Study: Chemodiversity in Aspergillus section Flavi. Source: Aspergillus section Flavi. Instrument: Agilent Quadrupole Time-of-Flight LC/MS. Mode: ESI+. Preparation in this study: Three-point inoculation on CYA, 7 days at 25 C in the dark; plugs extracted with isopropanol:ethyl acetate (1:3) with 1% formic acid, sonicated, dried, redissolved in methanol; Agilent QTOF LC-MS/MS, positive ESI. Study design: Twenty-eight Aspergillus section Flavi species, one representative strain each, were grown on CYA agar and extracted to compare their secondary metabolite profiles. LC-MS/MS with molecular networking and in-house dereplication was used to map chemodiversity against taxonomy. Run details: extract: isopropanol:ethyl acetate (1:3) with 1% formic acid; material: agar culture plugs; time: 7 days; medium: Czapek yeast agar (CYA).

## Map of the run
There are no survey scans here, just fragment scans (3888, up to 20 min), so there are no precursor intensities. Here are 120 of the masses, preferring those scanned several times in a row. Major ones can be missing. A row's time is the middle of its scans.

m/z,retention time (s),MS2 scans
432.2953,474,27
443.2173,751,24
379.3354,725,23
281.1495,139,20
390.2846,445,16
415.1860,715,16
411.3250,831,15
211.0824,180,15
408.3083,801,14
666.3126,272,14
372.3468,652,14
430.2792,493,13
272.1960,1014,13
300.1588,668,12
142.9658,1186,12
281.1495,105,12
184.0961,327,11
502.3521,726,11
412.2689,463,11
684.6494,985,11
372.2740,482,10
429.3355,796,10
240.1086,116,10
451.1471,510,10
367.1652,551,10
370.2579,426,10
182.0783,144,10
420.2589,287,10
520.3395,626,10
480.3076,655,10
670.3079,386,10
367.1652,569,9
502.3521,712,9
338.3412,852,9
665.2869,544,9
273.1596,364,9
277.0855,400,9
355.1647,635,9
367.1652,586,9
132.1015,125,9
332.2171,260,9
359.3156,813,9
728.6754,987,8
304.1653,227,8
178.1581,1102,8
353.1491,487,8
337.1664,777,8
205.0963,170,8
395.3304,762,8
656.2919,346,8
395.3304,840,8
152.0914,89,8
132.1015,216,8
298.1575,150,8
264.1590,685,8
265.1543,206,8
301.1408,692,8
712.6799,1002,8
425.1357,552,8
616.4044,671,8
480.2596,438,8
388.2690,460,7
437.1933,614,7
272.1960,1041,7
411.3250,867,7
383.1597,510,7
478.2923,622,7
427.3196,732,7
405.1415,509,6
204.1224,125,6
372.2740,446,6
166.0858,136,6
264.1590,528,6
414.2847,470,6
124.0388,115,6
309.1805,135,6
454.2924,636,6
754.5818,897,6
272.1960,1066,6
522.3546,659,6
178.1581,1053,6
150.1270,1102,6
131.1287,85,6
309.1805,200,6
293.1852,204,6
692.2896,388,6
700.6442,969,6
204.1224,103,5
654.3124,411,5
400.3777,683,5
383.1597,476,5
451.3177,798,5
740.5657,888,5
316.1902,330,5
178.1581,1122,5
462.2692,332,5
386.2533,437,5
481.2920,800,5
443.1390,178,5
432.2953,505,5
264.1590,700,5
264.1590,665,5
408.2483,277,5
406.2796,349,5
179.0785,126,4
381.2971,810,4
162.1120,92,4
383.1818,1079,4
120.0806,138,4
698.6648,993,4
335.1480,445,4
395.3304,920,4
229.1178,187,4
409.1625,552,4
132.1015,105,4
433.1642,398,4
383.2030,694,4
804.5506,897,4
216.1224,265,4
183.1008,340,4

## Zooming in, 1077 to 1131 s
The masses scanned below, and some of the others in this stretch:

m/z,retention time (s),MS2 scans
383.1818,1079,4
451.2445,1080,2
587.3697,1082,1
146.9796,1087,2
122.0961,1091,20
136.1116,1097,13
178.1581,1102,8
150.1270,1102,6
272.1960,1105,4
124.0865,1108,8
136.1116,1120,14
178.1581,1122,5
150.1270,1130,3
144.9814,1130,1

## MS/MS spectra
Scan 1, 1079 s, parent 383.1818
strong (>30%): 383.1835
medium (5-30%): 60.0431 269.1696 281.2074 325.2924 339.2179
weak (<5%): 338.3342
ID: Tentative composition C21H28NaO5+. A better scan would help confirm this.

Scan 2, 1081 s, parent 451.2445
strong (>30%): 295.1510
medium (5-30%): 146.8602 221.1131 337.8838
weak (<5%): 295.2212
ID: Tentative composition C24H31N6O3+.
Annotated peaks: 295.1510: C12H19N6O3+; 221.1131: C9H13N6O+

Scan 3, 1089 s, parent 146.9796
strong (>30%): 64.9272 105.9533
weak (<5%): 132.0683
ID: Likely inorganic or metal-containing ion.

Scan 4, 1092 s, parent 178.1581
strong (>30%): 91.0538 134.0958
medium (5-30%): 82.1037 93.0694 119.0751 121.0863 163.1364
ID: Ion formula C12H20N+; adduct and structure open. A better scan would help confirm this.
Annotated peaks: 134.0958: C9H12N+ (C3H8 lost); 93.0694: C7H9+ (C5H11N lost); 91.0538: C7H7+ (C5H13N lost)

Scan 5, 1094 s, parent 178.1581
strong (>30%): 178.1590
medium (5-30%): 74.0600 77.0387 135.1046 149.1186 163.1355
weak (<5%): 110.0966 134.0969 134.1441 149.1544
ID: Likely formula C12H19N ([M+H]+, ion C12H20N+). A better scan would help confirm this.
Annotated peaks: 178.1590: C12H20N+ (precursor); 163.1355: C11H17N+•; 149.1186: C10H15N+•; 135.1046: C9H13N+•; 134.0969: C9H12N+ (C3H8 lost); 110.0966: C7H12N+ (C5H8 lost); 77.0387: C6H5+

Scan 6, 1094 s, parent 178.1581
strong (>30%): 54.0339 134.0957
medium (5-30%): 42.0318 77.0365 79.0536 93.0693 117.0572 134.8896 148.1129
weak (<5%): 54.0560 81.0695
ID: Likely formula C12H19N ([M+H]+, ion C12H20N+).
Annotated peaks: 134.0957: C9H12N+ (C3H8 lost); 93.0693: C7H9+ (C5H11N lost); 81.0695: C6H9+ (C6H11N lost); 79.0536: C6H7+ (C6H13N lost); 54.0339: C3H4N+

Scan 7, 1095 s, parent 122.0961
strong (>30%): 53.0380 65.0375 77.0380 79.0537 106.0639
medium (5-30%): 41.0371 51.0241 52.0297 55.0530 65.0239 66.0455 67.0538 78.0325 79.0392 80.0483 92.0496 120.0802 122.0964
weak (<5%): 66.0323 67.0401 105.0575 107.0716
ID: Likely formula C8H11N ([M+H]+, ion C8H12N+). Likely class: Pyridines and derivatives. A better scan would help confirm this.
Annotated peaks: 122.0964: C8H12N+ (precursor); 106.0639: C7H8N+ (CH4 lost); 92.0496: C6H6N+ (C2H6 lost); 80.0483: C5H6N+ (C3H6 lost); 79.0537: C6H7+ (C2H5N lost); 77.0380: C6H5+ (C2H7N lost); 67.0538: C5H7+ (C3H5N lost); 65.0375: C5H5+ (C3H7N lost); 53.0380: C4H5+ (C4H7N lost)
Possible structures for C8H11N [M+H]+ (probability): 2,4,6-Trimethylpyridine, Cc1cc(C)nc(C)c1 (13%); 2,3,6-trimethylpyridine, Cc1ccc(C)c(C)n1 (4%); other (83%)

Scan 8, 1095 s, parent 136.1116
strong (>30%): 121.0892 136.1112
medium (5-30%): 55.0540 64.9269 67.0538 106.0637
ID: Ion formula C9H14N+; adduct and structure open. A better scan would help confirm this.
Annotated peaks: 136.1112: C9H14N+ (precursor); 121.0892: C8H11N+•; 67.0538: C5H7+ (C4H7N lost); 55.0540: C4H7+ (C5H7N lost)

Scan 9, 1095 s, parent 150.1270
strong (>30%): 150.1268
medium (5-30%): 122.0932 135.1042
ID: Tentative composition C10H16N+. A better scan would help confirm this.
Annotated peaks: 150.1268: C10H16N+ (precursor); 135.1042: C9H13N+•

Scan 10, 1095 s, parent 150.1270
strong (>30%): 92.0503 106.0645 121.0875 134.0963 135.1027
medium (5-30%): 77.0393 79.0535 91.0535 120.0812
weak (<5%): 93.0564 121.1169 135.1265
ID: Ion formula C10H16N+; adduct and structure open. A better scan would help confirm this.
Annotated peaks: 134.0963: C9H12N+ (CH4 lost); 121.0875: C8H11N+•; 120.0812: C8H10N+ (C2H6 lost); 106.0645: C7H8N+ (C3H8 lost); 91.0535: C7H7+ (C3H9N lost); 79.0535: C6H7+ (C4H9N lost); 77.0393: C6H5+ (C4H11N lost)

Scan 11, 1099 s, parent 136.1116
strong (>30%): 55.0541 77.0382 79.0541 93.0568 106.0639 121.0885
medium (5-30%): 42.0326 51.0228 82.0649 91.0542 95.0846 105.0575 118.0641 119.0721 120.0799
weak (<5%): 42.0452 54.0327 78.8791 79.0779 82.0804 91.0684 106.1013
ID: Ion formula C9H14N+; adduct and structure open. A better scan would help confirm this.
Annotated peaks: 121.0885: C8H11N+•; 120.0799: C8H10N+ (CH4 lost); 106.0639: C7H8N+ (C2H6 lost); 95.0846: C7H11+ (C2H3N lost); 93.0568: C6H7N+•; 91.0542: C7H7+ (C2H7N lost); 82.0649: C5H8N+ (C4H6 lost); 79.0541: C6H7+ (C3H7N lost); 77.0382: C6H5+ (C3H9N lost); 55.0541: C4H7+ (C5H7N lost); 51.0228: C4H3+ (C5H11N lost)

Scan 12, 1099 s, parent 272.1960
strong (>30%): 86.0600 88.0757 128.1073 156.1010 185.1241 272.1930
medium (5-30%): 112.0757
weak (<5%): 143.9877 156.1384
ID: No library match. Candidate ion formulas, none certain: C13H26N3O3+, score 0.81. The first would be C13H25N3O3 as [M+H]+. Assuming C13H26N3O3+: assigned product ions: 156.1010 C8H14NO2+, 128.1073 C7H14NO+, 112.0757 C6H10NO+, 88.0757 C4H10NO+, 86.0600 C4H8NO+.

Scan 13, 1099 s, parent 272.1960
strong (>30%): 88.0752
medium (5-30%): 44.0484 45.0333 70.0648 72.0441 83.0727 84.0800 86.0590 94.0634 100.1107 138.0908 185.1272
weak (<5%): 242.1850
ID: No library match. Candidate ion formulas, none certain: C13H26N3O3+, score 0.59. The first would be C13H25N3O3 as [M+H]+. Assuming C13H26N3O3+: fragment formulas: 242.1850 C12H24N3O2+, 185.1272 C9H17N2O2+, 138.0908 C8H12NO+, 88.0752 C4H10NO+, 86.0590 C4H8NO+, 84.0800 C5H10N+, 72.0441 C3H6NO+, 70.0648 C4H8N+, 45.0333 C2H5O+, 44.0484 C2H6N+.

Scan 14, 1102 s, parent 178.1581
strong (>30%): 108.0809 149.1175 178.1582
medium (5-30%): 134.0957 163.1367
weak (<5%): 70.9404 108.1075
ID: Tentative composition C12H20N+. A better scan would help confirm this.

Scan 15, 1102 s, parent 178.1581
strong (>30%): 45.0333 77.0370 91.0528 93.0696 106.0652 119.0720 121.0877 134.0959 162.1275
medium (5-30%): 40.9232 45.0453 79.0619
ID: Ion formula C12H20N+; adduct and structure open. A better scan would help confirm this.

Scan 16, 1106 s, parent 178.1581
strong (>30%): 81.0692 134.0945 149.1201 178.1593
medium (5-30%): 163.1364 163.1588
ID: Likely formula C12H19N ([M+H]+, ion C12H20N+).
Annotated peaks: 178.1593: C12H20N+ (precursor); 149.1201: C10H15N+•; 81.0692: C6H9+ (C6H11N lost)
Possible structures for C12H19N [M+H]+ (probability): N,N,4-triethylaniline, CCc1ccc(N(CC)CC)cc1 (6%); 4-methyl-2,6-dipropylpyridine, CCCc1cc(C)cc(CCC)n1 (4%); other (90%)

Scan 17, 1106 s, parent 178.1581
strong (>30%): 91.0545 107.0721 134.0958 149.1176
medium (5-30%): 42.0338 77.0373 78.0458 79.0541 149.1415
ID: Likely formula C12H19N ([M+H]+, ion C12H20N+).
Annotated peaks: 134.0958: C9H12N+ (C3H8 lost); 107.0721: C7H9N+•; 91.0545: C7H7+ (C5H13N lost); 79.0541: C6H7+ (C6H13N lost); 78.0458: C6H6+•; 42.0338: C2H4N+

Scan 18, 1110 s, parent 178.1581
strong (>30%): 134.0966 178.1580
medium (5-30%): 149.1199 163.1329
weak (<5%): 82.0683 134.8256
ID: Likely formula C12H19N ([M+H]+, ion C12H20N+).
Annotated peaks: 178.1580: C12H20N+ (precursor); 149.1199: C10H15N+•; 134.0966: C9H12N+ (C3H8 lost)

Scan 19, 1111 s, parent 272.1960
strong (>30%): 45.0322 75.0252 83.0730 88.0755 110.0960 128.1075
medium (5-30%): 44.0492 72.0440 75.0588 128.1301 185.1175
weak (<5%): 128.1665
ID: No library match. No formula scored well. Small ions: 110.0960 C7H12N+, 88.0755 C4H10NO+, 72.0440 C3H6NO+, 44.0492 C2H6N+.

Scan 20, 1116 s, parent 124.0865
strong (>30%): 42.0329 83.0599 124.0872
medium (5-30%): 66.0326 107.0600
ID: Ion formula C6H10N3+; adduct and structure open. A better scan would help confirm this.
Annotated peaks: 124.0872: C6H10N3+ (precursor); 107.0600: C6H7N2+ (NH3 lost); 83.0599: C4H7N2+ (C2H3N lost); 42.0329: C2H4N+ (C4H6N2 lost)

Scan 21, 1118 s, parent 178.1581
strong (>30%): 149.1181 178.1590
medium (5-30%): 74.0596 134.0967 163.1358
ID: Ion formula C12H20N+; adduct and structure open. A better scan would help confirm this.

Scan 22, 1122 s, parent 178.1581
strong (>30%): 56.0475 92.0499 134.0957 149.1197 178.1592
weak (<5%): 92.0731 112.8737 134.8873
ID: Likely formula C12H19N ([M+H]+, ion C12H20N+). A better scan would help confirm this.
Annotated peaks: 178.1592: C12H20N+ (precursor); 149.1197: C10H15N+•; 134.0957: C9H12N+ (C3H8 lost); 92.0499: C6H6N+ (C6H14 lost)

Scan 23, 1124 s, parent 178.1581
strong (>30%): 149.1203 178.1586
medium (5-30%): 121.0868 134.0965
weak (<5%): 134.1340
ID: Likely formula C12H19N ([M+H]+, ion C12H20N+). A better scan would help confirm this.
Annotated peaks: 178.1586: C12H20N+ (precursor); 149.1203: C10H15N+•; 134.0965: C9H12N+ (C3H8 lost)

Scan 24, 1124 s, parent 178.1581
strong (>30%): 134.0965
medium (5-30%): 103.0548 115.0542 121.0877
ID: Likely formula C12H19N ([M+H]+, ion C12H20N+).
Annotated peaks: 134.0965: C9H12N+ (C3H8 lost); 121.0877: C8H11N+•

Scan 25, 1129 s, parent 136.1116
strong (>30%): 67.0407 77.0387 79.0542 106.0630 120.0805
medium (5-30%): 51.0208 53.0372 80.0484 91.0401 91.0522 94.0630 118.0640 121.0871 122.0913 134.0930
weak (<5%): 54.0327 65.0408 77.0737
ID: Ion formula C9H14N+; adduct and structure open. A better scan would help confirm this.
Annotated peaks: 120.0805: C8H10N+ (CH4 lost); 80.0484: C5H6N+ (C4H8 lost); 79.0542: C6H7+ (C3H7N lost); 77.0387: C6H5+ (C3H9N lost)

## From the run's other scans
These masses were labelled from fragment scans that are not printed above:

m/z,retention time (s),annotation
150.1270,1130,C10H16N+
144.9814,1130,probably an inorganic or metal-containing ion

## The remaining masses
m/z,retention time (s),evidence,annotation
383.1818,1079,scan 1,tentatively C21H28NaO5+
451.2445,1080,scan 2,tentatively C24H31N6O3+
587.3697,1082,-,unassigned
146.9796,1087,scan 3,probably an inorganic or metal-containing ion
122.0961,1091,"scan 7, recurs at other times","probably C8H11N [M+H]+ (perhaps background, or a peak's tail)"
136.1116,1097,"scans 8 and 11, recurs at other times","probably C9H14N+ (perhaps background, or a peak's tail)"
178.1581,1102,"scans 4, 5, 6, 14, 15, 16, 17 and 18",probably C12H19N [M+H]+
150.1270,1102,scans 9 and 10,tentatively C10H16N+
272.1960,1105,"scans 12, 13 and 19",unassigned
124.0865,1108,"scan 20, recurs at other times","probably C6H10N3+ (perhaps background, or a peak's tail)"
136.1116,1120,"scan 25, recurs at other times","probably C9H14N+ (perhaps background, or a peak's tail)"
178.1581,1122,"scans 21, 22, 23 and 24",probably C12H19N [M+H]+